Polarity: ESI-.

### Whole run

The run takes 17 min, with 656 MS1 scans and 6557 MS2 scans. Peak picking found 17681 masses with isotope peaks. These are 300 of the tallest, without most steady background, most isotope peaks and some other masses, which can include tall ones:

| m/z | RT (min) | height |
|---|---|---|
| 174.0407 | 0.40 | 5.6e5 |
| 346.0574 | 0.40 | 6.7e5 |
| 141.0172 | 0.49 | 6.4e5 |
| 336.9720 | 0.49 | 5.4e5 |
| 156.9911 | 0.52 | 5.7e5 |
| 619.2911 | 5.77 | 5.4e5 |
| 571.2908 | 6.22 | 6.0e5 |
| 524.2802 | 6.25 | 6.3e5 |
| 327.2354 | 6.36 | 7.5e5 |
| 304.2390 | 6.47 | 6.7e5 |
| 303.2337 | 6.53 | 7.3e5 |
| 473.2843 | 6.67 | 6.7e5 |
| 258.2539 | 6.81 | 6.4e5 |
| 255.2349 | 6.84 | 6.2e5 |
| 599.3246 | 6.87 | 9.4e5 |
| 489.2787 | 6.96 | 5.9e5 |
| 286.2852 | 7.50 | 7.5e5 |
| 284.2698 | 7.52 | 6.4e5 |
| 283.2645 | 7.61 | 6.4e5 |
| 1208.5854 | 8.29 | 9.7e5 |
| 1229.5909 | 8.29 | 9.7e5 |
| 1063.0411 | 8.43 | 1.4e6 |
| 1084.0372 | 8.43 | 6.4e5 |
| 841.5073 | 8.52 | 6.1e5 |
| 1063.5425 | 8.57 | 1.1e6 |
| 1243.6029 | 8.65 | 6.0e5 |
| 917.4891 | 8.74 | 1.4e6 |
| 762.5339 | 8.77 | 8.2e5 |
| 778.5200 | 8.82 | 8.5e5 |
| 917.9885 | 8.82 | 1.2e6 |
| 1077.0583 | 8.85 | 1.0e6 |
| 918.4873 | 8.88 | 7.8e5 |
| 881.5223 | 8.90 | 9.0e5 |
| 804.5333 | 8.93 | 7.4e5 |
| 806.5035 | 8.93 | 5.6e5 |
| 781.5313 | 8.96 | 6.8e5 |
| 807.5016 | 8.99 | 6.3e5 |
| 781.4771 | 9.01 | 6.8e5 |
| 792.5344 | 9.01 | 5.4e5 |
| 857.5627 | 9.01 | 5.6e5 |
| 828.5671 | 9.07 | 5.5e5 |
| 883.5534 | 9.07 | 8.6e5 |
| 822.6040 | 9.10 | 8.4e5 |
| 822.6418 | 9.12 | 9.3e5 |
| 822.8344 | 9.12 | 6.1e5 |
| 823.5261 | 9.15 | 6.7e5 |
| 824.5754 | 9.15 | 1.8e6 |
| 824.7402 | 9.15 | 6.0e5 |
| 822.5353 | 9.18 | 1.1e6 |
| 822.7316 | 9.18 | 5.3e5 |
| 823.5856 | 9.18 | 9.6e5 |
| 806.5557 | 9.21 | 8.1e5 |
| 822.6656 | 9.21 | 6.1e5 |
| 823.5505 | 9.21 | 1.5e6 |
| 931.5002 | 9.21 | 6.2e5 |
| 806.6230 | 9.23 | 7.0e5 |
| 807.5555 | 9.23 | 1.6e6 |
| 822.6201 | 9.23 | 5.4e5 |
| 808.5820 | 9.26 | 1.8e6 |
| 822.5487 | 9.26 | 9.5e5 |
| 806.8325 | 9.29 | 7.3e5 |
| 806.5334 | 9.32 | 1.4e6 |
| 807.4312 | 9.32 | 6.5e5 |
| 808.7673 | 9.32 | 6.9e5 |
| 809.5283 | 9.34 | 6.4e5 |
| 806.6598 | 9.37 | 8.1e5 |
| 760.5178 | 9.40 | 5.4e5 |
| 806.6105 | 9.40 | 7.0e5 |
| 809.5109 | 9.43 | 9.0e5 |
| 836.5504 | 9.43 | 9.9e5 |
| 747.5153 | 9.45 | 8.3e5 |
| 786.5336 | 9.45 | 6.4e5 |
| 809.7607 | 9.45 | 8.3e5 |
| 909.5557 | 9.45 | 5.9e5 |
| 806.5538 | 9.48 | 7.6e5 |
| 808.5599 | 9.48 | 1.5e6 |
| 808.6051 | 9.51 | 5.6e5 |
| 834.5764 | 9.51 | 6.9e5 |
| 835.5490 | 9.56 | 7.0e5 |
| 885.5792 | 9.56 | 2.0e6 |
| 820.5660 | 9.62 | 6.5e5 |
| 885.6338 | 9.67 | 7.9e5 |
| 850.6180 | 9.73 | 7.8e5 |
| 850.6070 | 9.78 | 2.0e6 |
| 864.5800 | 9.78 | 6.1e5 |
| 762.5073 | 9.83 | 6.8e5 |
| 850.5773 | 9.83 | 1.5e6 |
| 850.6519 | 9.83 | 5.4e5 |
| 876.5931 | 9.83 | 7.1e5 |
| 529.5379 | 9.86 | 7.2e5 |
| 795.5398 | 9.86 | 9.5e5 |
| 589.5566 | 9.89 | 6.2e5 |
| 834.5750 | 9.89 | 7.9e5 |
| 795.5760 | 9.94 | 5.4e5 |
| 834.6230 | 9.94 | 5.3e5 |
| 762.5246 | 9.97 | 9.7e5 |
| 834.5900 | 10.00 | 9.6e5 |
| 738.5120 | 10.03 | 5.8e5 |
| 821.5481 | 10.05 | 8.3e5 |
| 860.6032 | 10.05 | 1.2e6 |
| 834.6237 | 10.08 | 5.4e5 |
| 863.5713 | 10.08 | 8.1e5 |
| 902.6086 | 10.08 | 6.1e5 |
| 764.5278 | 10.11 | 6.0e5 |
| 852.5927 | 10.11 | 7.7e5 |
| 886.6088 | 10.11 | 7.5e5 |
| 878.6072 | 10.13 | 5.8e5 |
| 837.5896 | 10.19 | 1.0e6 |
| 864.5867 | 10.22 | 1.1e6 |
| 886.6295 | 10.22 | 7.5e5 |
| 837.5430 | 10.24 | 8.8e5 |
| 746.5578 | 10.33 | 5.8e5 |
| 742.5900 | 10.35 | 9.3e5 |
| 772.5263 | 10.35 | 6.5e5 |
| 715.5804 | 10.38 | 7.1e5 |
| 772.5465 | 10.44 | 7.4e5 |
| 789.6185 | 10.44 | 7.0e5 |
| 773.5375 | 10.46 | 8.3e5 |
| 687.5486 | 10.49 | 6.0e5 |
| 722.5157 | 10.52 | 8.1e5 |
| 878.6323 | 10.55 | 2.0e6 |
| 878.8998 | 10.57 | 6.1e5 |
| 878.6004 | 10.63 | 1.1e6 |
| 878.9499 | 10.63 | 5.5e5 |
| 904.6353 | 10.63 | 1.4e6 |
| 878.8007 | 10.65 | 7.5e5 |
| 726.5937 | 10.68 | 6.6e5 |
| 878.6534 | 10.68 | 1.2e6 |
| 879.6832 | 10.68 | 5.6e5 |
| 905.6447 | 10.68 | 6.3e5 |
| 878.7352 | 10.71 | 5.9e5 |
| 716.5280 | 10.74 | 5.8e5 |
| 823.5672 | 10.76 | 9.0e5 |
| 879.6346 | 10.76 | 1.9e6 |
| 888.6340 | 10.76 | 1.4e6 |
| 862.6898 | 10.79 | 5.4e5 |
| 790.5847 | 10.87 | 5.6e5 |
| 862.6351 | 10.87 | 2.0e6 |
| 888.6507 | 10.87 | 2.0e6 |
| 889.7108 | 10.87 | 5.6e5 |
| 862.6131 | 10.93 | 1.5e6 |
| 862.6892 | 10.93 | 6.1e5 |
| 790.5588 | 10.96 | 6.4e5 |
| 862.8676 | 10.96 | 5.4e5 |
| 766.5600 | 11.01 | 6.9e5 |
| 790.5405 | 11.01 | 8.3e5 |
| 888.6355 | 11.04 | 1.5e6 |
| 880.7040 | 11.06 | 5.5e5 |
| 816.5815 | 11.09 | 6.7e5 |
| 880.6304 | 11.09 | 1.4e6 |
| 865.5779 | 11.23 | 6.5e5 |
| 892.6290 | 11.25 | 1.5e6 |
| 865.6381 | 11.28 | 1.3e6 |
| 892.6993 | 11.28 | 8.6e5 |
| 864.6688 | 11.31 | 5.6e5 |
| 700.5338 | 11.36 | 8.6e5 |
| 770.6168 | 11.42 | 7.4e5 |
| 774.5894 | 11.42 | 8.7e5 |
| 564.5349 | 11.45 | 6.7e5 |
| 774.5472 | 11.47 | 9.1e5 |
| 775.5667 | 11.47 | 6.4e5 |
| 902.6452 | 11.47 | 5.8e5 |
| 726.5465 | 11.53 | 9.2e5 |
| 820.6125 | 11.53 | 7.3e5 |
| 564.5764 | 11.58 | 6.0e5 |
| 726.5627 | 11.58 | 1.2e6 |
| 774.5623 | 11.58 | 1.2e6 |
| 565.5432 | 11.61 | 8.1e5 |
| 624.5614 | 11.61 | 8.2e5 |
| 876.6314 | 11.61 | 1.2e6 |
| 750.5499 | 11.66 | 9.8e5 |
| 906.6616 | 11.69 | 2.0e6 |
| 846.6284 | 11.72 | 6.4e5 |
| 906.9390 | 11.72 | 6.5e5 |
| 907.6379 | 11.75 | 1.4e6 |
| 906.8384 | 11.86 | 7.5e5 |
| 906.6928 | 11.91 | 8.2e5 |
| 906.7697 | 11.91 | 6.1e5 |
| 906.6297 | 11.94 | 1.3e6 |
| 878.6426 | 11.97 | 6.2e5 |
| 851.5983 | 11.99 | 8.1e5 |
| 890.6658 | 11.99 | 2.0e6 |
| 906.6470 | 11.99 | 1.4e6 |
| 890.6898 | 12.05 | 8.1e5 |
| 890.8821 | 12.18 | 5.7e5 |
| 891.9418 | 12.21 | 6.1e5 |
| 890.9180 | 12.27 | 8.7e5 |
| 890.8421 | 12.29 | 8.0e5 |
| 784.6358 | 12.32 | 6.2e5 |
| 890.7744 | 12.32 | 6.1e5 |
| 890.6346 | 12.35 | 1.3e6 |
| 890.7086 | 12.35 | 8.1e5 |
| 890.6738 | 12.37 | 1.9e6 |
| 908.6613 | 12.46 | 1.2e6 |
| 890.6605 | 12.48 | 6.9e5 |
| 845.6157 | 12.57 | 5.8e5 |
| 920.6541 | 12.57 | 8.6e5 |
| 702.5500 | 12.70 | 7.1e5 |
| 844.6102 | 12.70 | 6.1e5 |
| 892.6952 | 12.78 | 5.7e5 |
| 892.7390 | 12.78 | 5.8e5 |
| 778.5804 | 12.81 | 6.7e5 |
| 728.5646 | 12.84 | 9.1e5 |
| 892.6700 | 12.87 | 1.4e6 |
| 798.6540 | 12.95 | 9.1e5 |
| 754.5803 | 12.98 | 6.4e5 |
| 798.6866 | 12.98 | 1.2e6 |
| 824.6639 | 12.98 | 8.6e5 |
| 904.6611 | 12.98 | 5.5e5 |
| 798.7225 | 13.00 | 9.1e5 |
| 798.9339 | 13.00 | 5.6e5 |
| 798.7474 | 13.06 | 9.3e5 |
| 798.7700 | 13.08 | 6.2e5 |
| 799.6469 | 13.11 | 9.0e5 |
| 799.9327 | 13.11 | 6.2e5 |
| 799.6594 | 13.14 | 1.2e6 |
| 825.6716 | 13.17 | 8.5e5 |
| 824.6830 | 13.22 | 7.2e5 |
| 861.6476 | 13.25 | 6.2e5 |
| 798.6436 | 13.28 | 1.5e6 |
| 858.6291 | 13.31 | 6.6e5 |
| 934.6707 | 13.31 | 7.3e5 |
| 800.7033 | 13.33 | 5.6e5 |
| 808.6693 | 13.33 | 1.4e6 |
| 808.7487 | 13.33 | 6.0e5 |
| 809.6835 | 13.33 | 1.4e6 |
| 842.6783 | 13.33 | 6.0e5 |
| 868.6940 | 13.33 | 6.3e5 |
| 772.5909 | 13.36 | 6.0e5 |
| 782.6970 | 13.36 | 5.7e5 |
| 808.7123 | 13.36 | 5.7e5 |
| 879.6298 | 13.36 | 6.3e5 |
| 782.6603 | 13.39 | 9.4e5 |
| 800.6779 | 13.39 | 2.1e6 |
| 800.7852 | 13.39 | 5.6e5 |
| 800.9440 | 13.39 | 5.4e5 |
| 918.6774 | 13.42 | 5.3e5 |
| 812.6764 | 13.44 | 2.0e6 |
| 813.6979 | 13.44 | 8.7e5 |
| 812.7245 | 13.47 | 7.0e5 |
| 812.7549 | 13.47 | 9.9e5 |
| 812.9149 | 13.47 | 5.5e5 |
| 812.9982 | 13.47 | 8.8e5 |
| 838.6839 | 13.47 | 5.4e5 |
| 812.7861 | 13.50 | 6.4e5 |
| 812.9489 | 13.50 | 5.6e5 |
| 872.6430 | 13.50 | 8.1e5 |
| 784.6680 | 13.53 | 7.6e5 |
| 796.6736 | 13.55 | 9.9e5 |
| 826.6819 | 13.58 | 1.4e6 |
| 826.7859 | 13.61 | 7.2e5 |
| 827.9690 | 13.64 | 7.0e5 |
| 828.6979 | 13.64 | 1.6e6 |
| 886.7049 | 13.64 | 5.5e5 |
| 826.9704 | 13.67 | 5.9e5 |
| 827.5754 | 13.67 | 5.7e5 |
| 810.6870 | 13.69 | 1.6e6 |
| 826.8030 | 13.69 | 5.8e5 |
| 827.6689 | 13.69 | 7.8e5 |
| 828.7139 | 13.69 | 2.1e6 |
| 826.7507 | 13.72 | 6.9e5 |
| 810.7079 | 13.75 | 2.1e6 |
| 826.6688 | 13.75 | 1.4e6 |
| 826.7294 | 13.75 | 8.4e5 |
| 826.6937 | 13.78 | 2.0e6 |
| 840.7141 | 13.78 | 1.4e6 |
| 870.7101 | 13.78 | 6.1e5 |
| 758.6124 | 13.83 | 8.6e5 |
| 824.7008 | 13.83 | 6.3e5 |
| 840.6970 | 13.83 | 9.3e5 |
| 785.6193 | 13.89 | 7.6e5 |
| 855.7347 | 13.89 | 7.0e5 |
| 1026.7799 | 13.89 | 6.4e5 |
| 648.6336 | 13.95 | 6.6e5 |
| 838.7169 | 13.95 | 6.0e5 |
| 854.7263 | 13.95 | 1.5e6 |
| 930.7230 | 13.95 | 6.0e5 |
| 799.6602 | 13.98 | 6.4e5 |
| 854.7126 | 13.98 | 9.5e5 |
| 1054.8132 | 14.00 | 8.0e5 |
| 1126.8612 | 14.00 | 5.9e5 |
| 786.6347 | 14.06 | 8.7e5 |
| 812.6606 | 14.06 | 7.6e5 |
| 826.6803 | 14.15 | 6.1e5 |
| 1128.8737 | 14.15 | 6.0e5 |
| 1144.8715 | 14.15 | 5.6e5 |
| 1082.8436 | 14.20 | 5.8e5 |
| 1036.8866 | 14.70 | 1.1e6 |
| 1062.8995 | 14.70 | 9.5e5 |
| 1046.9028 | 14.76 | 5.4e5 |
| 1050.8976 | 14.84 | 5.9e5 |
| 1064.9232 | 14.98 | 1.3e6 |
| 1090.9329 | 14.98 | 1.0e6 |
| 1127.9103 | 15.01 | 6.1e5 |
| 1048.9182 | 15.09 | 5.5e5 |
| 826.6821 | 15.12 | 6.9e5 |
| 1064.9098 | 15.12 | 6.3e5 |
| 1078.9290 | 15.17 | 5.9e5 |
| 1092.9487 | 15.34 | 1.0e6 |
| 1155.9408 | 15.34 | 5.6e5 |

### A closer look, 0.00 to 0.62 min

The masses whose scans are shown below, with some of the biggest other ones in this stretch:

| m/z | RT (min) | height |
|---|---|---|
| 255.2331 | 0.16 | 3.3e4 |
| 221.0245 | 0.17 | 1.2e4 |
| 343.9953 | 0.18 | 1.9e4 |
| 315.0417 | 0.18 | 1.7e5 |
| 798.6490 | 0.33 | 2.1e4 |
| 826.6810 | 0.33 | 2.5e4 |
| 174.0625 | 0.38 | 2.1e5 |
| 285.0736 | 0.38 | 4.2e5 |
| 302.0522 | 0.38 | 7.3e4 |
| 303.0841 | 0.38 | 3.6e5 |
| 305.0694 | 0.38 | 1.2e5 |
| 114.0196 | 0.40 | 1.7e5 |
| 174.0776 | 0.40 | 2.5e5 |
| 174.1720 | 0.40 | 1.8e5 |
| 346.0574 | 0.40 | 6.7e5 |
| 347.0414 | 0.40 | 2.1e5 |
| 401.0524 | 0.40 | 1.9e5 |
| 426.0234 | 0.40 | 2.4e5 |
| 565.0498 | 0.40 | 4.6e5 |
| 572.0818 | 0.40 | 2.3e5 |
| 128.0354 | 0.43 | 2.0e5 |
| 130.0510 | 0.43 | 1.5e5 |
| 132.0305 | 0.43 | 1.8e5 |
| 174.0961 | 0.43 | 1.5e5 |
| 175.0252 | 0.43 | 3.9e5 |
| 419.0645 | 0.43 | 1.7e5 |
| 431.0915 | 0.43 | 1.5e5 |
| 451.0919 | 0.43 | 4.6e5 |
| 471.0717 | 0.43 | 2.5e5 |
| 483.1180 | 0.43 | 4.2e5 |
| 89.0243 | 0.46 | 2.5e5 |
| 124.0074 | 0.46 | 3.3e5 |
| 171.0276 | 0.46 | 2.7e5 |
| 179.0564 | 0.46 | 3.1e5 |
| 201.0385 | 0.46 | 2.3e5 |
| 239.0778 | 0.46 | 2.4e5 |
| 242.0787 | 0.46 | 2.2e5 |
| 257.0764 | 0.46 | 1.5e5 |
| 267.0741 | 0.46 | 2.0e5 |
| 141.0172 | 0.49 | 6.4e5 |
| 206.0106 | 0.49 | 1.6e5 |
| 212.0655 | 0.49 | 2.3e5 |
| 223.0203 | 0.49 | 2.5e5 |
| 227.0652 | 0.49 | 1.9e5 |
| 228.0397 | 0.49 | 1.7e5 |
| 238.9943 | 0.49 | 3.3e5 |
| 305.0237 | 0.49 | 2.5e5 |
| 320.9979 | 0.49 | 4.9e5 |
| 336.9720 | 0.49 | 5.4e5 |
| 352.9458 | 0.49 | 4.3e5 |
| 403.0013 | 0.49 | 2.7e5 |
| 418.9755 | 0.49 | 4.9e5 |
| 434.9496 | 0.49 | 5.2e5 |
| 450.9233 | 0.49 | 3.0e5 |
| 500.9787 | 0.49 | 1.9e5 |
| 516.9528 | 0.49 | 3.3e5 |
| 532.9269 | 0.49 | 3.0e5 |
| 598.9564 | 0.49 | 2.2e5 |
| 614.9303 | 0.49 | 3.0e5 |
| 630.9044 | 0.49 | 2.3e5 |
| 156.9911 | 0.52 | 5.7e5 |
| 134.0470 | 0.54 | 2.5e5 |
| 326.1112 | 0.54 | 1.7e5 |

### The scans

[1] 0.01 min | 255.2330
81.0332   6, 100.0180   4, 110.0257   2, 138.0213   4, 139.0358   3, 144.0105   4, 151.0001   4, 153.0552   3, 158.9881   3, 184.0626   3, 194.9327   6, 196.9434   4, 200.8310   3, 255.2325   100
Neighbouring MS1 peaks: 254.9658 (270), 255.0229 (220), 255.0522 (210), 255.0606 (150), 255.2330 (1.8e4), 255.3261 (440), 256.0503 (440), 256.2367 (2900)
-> Unknown.

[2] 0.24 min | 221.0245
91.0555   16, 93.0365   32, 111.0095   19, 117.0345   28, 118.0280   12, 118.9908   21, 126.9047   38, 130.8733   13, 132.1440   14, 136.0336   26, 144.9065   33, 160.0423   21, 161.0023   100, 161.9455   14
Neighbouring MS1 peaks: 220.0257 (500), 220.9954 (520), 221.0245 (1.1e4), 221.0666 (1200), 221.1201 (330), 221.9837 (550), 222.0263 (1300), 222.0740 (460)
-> Mass differences fit C2H4O2 to 161.0023.

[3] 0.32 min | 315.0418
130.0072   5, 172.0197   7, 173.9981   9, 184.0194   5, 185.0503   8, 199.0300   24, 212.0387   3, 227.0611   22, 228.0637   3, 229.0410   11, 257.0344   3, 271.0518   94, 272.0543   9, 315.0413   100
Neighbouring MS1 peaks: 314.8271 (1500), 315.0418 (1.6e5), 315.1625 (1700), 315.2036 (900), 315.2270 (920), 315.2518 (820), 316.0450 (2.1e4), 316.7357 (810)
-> Formula candidates: C10H11N4O6S-, score 0.61. The first would be C10H12N4O6S as [M-H]-. Under C10H11N4O6S-: assigned ions: 271.0518 C9H11N4O4S-, 229.0410 C7H9N4O3S-, 227.0611 C8H11N4O2S-, 185.0503 C6H9N4OS-, 184.0194 C6H6N3O2S-, 173.9981 C4H4N3O3S-, 172.0197 C5H6N3O2S-, 130.0072 C3H4N3OS-. Mass differences fit CO2 to 271.0518, C3H2O3 to 229.0410.

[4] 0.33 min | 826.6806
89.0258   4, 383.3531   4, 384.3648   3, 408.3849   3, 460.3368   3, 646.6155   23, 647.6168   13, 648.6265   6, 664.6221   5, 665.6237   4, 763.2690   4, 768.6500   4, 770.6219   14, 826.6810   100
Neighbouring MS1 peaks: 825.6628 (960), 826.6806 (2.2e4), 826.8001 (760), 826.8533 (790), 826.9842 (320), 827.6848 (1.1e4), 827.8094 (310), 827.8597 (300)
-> C48H92NO9-; most likely C48H93NO9 as [M-H]-. No structure assigned. Likely class: Sphingolipids.
Peak assignments: 89.0258: C3H5O3-; 383.3531: C24H47O3-; 384.3648: C27H46N-; 408.3849: C26H50NO2-; 646.6155: C42H80NO3-; 647.6168: C46H79O-; 648.6265: C42H82NO3-; 664.6221: C42H82NO4-; 665.6237: C46H81O2-; 770.6219: C44H84NO9- (loss of C4H8); 826.6810: precursor

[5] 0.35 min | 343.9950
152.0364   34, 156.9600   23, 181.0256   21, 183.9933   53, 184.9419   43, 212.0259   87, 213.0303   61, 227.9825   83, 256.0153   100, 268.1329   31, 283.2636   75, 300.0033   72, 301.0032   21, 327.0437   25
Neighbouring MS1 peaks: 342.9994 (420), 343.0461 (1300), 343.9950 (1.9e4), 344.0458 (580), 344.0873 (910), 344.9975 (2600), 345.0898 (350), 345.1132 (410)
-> Formula candidates: C8H12NO10P2-, score 0.39. Mass differences fit CO2 to 300.0033.

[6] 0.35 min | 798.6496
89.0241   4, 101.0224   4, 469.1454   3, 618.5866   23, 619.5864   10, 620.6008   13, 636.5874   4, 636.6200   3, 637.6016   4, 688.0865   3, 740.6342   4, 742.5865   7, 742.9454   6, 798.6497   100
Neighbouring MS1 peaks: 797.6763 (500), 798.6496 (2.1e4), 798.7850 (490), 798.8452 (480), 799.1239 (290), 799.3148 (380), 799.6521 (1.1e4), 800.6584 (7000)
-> Best ion formula, uncertain: C46H88NO9-.
Peak assignments: 89.0241: C3H5O3-; 618.5866: C40H76NO3-; 619.5864: C44H75O-; 620.6008: C40H78NO3-; 740.6342: C44H86NO7- (loss of C2H2O2); 742.5865: C42H80NO9- (loss of C4H8); 798.6497: precursor

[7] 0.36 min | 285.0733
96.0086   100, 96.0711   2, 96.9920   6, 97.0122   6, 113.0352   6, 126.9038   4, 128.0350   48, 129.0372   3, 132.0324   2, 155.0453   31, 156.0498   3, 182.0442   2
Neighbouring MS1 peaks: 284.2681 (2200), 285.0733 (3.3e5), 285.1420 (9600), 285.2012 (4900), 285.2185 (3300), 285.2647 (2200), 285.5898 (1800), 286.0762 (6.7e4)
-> C11H13N2O7-; most likely C11H14N2O7 as [M-H]-. No structure assigned. Likely class: Carboxylic acids and derivatives.
Peak assignments: 96.0086: C4H2NO2-; 96.9920: C4HO3-; 113.0352: C4H5N2O2-; 128.0350: C5H6NO3-; 155.0453: C6H7N2O3-
Structure candidates for C11H14N2O7 [M-H]-, most likely first: 20% CC(=O)NC1CC(=O)N(C(CCC(=O)O)C(=O)O)C1=O (in silico); 80% not listed

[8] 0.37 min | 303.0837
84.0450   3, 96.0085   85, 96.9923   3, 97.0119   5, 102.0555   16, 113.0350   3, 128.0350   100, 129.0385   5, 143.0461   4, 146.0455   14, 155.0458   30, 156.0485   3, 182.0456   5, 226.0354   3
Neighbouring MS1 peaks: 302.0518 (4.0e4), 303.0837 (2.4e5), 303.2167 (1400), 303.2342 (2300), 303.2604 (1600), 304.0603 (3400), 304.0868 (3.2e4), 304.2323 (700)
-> Putatively spaglumic acid (C11H16N2O8, [M-H]-): CC(=O)NC(CC(=O)O)C(=O)NC(CCC(=O)O)C(=O)O. Belongs to Carboxylic acids and derivatives.
Peak assignments: 84.0450: C4H6NO-; 96.0085: C4H2NO2-; 96.9923: C4HO3-; 102.0555: C4H8NO2-; 113.0350: C4H5N2O2-; 128.0350: C5H6NO3- (piece *C(CC(=O)O)NC(C)=O); 146.0455: C5H8NO4- (piece *NC(CCC(=O)O)C(=O)O); 155.0458: C6H7N2O3-; 182.0456: C8H8NO4-; 226.0354: C9H8NO6- (loss of C2H7NO2)

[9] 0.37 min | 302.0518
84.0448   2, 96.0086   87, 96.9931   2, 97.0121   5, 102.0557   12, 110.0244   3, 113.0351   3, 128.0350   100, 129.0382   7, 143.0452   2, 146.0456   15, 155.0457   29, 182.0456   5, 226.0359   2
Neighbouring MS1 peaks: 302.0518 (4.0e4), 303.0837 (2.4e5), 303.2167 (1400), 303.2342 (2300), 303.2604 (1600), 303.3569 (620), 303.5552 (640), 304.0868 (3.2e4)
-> C11H12NO9-; most likely C11H13NO9 as [M-H]-. No structure assigned. Likely class: Carboxylic acids and derivatives.
Peak assignments: 96.0086: C4H2NO2-; 102.0557: C4H8NO2-; 128.0350: C5H6NO3-; 146.0456: C5H8NO4-; 182.0456: C8H8NO4-
Structure candidates for C11H13NO9 [M-H]-, most likely first: 6% O=C(O)CCC(C(=O)O)N1C(=O)CC(O)(CC(=O)O)C1=O; 4% O=C(O)C=C(CC(=O)O)C(=O)NC(CCC(=O)O)C(=O)O (in silico); 4% O=C(O)CCC(NC(=O)CC1C(=O)OC1C(=O)O)C(=O)O (in silico); 3% O=C(O)CCC(NC(=O)C1CC(=O)OC1C(=O)O)C(=O)O (in silico); 83% not listed

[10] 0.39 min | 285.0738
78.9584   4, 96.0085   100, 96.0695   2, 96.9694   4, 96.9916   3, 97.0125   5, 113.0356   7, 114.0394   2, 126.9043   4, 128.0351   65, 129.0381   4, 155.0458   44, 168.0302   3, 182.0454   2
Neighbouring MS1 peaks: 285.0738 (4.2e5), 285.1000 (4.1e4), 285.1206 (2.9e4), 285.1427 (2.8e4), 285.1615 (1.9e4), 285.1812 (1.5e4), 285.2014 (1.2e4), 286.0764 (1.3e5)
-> Appears at about the same time as scan 8, and together they fit one molecule, C11H16N2O8, as [M-H]- there and [M-H-H2O]- here. The ion is then C11H13N2O7-.
Peak assignments: 96.0085: C4H2NO2-; 113.0356: C4H5N2O2-; 128.0351: C5H6NO3-; 155.0458: C6H7N2O3-
Structure candidates for C11H14N2O7 [M-H]-, most likely first: 20% CC(=O)NC1CC(=O)N(C(CCC(=O)O)C(=O)O)C1=O (in silico); 80% not listed

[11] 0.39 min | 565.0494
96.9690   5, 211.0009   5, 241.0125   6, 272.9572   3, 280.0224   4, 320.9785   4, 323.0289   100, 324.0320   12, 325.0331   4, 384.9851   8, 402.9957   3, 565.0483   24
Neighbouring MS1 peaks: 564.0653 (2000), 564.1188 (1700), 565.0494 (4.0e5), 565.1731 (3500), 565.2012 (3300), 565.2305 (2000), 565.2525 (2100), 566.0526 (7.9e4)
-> Putatively Uridine diphosphate glucose (C15H24N2O17P2, [M-H]-): O=c1ccn(C2OC(COP(=O)(O)OP(=O)(O)OC3OC(CO)C(O)C(O)C3O)C(O)C2O)c(=O)[nH]1 Isomers are not excluded.
Peak assignments: 96.9690: H2O4P-; 280.0224: C8H11NO8P-; 384.9851: C9H11N2O11P2-; 402.9957: C9H13N2O12P2-; 565.0483: precursor

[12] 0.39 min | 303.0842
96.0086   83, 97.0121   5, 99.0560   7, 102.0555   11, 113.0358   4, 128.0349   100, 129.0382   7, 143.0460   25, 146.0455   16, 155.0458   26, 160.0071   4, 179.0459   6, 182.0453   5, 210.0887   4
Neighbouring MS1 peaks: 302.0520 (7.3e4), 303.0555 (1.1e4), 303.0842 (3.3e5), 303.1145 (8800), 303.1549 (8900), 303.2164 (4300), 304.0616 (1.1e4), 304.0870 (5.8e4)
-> Formula C11H16N2O8, ion [M-H]-. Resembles spaglumic acid (CC(=O)NC(CC(=O)O)C(=O)NC(CCC(=O)O)C(=O)O) but not peak for peak; possibly an isomer. Belongs to Organic acids and derivatives > Carboxylic acids and derivatives.
Peak assignments: 96.0086: C4H2NO2-; 102.0555: C4H8NO2-; 128.0349: C5H6NO3-; 146.0455: C5H8NO4-; 155.0458: C6H7N2O3-; 182.0453: C8H8NO4-

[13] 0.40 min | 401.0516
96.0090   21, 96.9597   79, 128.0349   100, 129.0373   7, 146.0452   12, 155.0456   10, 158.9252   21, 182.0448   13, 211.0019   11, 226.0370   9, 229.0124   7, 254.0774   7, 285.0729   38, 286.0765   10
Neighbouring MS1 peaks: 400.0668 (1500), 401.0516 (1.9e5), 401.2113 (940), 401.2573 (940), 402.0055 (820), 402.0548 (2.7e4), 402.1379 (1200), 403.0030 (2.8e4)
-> Formula candidates: C15H17N2O7S2-, score 0.17.

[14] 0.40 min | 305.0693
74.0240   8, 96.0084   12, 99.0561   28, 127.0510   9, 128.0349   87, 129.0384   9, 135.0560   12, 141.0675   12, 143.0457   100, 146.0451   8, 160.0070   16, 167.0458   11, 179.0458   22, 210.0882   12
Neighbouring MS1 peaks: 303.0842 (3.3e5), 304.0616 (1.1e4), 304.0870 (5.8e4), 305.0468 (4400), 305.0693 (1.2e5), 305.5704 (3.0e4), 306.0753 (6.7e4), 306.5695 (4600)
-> No annotation.

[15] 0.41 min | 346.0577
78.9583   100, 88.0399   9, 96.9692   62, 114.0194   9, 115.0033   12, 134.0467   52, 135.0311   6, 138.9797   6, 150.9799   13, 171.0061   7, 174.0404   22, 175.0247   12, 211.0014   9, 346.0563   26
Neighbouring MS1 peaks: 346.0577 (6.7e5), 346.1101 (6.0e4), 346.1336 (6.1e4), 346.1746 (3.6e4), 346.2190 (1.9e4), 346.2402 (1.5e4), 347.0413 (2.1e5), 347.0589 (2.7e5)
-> Level 3: C10H14N5O7P | [M-H]- | 2'-Deoxyguanosine 5'-monophosphate or isomer | Nc1nc(=O)c2ncn(C3CC(O)C(COP(=O)(O)O)O3)c2[nH]1 The spectrum does not separate it from adenosine 5'-monophosphate (Nc1ncnc2c1ncn2C1OC(COP(=O)(O)O)C(O)C1O).
Peak assignments: 78.9583: O3P-; 96.9692: H2O4P-; 138.9797: C2H4O5P-; 150.9799: C3H4O5P-; 346.0563: precursor

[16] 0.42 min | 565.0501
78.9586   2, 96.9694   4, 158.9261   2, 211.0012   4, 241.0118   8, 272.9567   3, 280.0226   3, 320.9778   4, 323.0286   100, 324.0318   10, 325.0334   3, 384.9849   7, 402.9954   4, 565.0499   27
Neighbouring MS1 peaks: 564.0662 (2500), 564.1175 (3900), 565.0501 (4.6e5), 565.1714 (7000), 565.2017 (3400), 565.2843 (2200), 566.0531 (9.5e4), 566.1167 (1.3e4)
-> [M-H]-, C15H24N2O17P2, O=c1ccn(C2OC(COP(=O)(O)OP(=O)(O)OC3OC(CO)C(O)C(O)C3O)C(O)C2O)c(=O)[nH]1, Uridine diphosphate glucose [level 2] No standard was run, so an isomer is possible. Belongs to Nucleosides, nucleotides, and analogues / Pyrimidine nucleotides.
Peak assignments: 78.9586: O3P-; 96.9694: H2O4P-; 384.9849: C9H11N2O11P2-; 402.9954: C9H13N2O12P2-; 565.0499: precursor

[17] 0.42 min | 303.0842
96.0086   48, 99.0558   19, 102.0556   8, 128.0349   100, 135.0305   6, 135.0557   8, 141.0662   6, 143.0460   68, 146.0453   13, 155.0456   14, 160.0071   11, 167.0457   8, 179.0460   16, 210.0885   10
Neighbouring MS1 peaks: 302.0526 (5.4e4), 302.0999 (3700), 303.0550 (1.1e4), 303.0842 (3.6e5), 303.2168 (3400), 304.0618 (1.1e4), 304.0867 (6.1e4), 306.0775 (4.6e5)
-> Tentatively spaglumic acid, CC(=O)NC(CC(=O)O)C(=O)NC(CCC(=O)O)C(=O)O or a related isomer (C11H16N2O8, [M-H]-).
Peak assignments: 96.0086: C4H2NO2-; 99.0558: C4H7N2O-; 102.0556: C4H8NO2-; 128.0349: C5H6NO3-; 135.0305: C4H7O5-; 135.0557: C7H7N2O-; 141.0662: C6H9N2O2-; 143.0460: C5H7N2O3-; 146.0453: C5H8NO4-; 155.0456: C6H7N2O3-; 167.0457: C7H7N2O3-; 179.0460: C8H7N2O3-

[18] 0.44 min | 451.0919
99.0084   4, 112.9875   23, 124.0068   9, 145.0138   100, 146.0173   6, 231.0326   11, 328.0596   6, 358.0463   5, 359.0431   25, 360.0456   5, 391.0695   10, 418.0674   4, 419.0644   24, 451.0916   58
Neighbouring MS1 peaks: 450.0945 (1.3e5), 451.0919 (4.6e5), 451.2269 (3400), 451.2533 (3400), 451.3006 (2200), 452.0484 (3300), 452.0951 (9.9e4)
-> Formula candidates: C21H15N4O8-, score 0.13. Mass differences fit CH4O to 419.0644, C2H4O2 to 391.0695.

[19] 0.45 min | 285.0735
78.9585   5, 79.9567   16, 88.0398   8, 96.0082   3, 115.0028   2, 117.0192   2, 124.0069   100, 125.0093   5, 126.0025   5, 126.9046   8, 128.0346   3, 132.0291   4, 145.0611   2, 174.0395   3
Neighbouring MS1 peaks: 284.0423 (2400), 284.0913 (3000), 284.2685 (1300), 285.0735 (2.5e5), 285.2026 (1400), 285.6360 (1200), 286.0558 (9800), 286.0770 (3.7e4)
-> Appears at about the same time as scan 8, and together they fit one molecule, C11H16N2O8, as [M-H]- there and [M-H-H2O]- here. The ion is then C11H13N2O7-.

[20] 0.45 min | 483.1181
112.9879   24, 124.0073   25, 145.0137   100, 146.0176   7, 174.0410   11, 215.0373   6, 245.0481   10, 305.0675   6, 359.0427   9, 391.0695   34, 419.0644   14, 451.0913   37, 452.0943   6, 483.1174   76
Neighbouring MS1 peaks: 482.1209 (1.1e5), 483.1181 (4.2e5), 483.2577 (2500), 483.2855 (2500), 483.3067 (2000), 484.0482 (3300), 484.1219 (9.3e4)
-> Best ion formula, uncertain: C21H23O13-.
Peak assignments: 112.9879: C4HO4-; 145.0137: C5H5O5-; 245.0481: C13H9O5-; 305.0675: C15H13O7-; 391.0695: C18H15O10- (loss of C3H8O3); 419.0644: C19H15O11-; 451.0913: C20H19O12- (loss of CH4O); 483.1174: precursor

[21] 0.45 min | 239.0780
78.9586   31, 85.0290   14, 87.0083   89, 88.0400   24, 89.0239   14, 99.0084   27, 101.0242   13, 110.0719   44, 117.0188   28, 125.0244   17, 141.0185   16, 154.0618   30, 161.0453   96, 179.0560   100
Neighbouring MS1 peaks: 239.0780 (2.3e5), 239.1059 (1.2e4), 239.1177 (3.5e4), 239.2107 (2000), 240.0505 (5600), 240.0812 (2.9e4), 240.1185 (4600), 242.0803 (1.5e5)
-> Ion formula C8H15O8-; adduct and structure open. Likely class: Organooxygen compounds.
Peak assignments: 85.0290: C4H5O2-; 87.0083: C3H3O3-; 89.0239: C3H5O3-; 99.0084: C4H3O3-; 101.0242: C4H5O3-; 117.0188: C4H5O4-; 125.0244: C6H5O3-; 141.0185: C6H5O4-; 161.0453: C6H9O5- (loss of C2H6O3); 179.0560: C6H11O6- (loss of C2H4O2)

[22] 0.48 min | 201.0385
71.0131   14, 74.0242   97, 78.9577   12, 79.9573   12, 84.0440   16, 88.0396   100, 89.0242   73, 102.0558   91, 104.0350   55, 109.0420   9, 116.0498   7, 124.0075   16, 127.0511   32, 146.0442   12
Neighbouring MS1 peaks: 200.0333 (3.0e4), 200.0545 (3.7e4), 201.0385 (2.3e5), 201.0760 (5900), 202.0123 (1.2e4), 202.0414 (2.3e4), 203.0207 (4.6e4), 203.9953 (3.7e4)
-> Elutes with scan 21, and the two masses fit one molecule, C6H12O6, as [M+CH3COO]- there and [M+Na-2H]- here. Going by this scan only: Formula candidates: C4H13N2O3S2-, score 0.08.

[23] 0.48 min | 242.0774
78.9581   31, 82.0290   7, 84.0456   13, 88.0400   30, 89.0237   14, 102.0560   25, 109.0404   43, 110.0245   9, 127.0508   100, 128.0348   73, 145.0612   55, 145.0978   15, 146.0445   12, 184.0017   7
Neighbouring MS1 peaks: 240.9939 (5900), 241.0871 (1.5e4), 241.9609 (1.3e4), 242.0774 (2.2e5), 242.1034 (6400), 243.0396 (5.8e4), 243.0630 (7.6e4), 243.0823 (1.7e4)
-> Formula candidates: C9H12N3O5-, score 0.11.

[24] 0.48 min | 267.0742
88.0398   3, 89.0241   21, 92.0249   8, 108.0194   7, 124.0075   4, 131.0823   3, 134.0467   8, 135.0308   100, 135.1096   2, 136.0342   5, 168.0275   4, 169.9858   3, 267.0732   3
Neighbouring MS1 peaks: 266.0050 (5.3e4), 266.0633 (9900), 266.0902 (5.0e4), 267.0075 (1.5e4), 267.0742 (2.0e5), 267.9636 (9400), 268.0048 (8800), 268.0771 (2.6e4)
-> Tentatively Inosine, O=c1nc[nH]c2c1ncn2C1OC(CO)C(O)C1O (C10H12N4O5, [M-H]-).
Peak assignments: 89.0241: C3H5O3-; 92.0249: C4H2N3-; 108.0194: C4H2N3O-; 134.0467: C4H8NO4-; 135.0308: C5H3N4O-; 267.0732: precursor
Structure candidates for C10H12N4O5 [M-H]-, most likely first: 58% Inosine, O=c1nc[nH]c2c1ncn2C1OC(CO)C(O)C1O; 42% not listed

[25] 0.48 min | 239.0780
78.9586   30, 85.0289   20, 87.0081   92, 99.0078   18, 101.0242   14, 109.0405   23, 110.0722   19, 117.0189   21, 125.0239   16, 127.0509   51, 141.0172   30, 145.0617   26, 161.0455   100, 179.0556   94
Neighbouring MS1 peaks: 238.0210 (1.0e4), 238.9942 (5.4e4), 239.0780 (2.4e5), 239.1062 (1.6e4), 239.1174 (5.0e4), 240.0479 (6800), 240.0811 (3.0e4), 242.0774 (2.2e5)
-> Ion formula C8H15O8-; adduct and structure open. Likely class: Organooxygen compounds.
Peak assignments: 85.0289: C4H5O2-; 87.0081: C3H3O3-; 99.0078: C4H3O3-; 101.0242: C4H5O3-; 117.0189: C4H5O4-; 125.0239: C6H5O3-; 161.0455: C6H9O5- (loss of C2H6O3); 179.0556: C6H11O6- (loss of C2H4O2)

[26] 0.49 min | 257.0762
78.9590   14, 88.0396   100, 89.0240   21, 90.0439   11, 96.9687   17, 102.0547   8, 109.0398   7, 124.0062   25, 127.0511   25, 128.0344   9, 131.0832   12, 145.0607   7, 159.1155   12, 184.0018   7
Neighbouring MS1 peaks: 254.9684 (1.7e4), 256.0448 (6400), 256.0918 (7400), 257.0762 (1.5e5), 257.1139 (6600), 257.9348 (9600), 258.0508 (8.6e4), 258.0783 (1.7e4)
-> Not annotated.

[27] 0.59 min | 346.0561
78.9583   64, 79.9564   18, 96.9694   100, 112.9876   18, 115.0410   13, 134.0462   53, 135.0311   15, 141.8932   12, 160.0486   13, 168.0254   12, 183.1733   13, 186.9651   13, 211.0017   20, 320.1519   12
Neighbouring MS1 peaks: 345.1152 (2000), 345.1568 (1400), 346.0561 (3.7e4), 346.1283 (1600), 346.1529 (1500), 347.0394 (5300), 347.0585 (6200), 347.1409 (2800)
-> Ion formula C10H13N5O7P-; adduct and structure open. Likely class: Purine nucleotides.
Peak assignments: 78.9583: O3P-; 96.9694: H2O4P-; 112.9876: C4HO4-; 115.0410: C5H7O3-

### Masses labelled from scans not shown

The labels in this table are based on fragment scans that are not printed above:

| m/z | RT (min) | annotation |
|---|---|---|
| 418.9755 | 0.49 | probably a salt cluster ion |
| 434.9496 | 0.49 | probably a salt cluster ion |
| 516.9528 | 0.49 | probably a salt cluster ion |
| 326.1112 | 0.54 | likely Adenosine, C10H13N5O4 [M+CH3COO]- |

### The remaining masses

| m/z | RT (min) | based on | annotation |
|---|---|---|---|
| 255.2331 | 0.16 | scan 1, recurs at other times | unknown (perhaps background, or a peak's tail) |
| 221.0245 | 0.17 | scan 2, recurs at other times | unknown (perhaps background, or a peak's tail) |
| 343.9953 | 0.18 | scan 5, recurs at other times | unknown (perhaps background, or a peak's tail) |
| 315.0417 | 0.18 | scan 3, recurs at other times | unknown (perhaps background, or a peak's tail) |
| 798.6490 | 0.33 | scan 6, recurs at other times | tentatively C46H88NO9- (perhaps background, or a peak's tail) |
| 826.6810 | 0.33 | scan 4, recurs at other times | probably C48H93NO9 [M-H]- (perhaps background, or a peak's tail) |
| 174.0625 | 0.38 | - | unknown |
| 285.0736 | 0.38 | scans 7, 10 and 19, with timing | probably [M-H-H2O]- of the molecule that gives 303.0841 (putatively spaglumic acid) |
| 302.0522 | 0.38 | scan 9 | probably C11H13NO9 [M-H]- |
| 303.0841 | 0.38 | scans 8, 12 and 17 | putatively spaglumic acid, C11H16N2O8 [M-H]- |
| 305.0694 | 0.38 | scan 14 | unknown |
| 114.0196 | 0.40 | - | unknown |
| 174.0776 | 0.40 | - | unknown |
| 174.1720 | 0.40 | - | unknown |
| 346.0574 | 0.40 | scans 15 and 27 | tentatively 2'-Deoxyguanosine 5'-monophosphate or an isomer, C10H14N5O7P [M-H]- |
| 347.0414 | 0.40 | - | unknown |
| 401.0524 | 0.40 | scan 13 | unknown |
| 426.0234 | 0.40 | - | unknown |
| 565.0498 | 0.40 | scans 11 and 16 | putatively Uridine diphosphate glucose or an isomer, C15H24N2O17P2 [M-H]- |
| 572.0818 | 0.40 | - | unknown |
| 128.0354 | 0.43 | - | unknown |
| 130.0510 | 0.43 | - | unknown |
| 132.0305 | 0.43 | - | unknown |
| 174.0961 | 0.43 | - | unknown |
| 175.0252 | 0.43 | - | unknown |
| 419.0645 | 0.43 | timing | probably an in-source fragment of the molecule that gives 483.1180 (tentatively C21H23O13-) |
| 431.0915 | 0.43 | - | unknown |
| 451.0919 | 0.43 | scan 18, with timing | probably an in-source fragment of the molecule that gives 483.1180 (tentatively C21H23O13-) |
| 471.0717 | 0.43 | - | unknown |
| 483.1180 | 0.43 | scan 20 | tentatively C21H23O13- |
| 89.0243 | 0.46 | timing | probably an in-source fragment of the molecule that gives 267.0741 (tentatively Inosine) |
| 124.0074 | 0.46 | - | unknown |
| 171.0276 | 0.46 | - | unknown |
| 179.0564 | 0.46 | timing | probably [M-H]- of the molecule that gives 239.0778 (C6H12O6) |
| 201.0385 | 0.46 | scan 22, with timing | probably [M+Na-2H]- of the molecule that gives 239.0778 (C6H12O6) |
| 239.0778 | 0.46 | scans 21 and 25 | C8H15O8-, which with 179.0564 and 201.0385 fits [M+CH3COO]- of C6H12O6 |
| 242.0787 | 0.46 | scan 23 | unknown |
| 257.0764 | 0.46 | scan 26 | unknown |
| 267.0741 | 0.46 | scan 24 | tentatively Inosine, C10H12N4O5 [M-H]- |
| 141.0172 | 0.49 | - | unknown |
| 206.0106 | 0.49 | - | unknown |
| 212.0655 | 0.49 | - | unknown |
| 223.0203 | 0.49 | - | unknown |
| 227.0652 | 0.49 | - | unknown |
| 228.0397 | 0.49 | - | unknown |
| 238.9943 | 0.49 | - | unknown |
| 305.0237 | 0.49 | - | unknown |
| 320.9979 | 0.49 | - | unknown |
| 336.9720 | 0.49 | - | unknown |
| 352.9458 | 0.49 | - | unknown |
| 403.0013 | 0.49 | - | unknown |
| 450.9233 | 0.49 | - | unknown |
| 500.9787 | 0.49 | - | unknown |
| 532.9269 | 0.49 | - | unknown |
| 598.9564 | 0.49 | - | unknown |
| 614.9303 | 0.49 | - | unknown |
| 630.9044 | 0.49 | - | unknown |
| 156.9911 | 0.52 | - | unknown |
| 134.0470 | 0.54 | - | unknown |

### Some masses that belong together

- At 0.38 min, 2 masses probably come from one molecule, putatively spaglumic acid (C11H16N2O8): 303.0841 [M-H]- and 285.0736 [M-H-H2O]-.
- At 0.46 min, 2 masses probably come from one molecule, tentatively Inosine (C10H12N4O5): 267.0741 [M-H]- and 89.0243 fragment.
- At 0.46 min, 3 masses probably come from one molecule, C6H12O6: 239.0778 [M+CH3COO]-, 179.0564 [M-H]- and 201.0385 [M+Na-2H]-.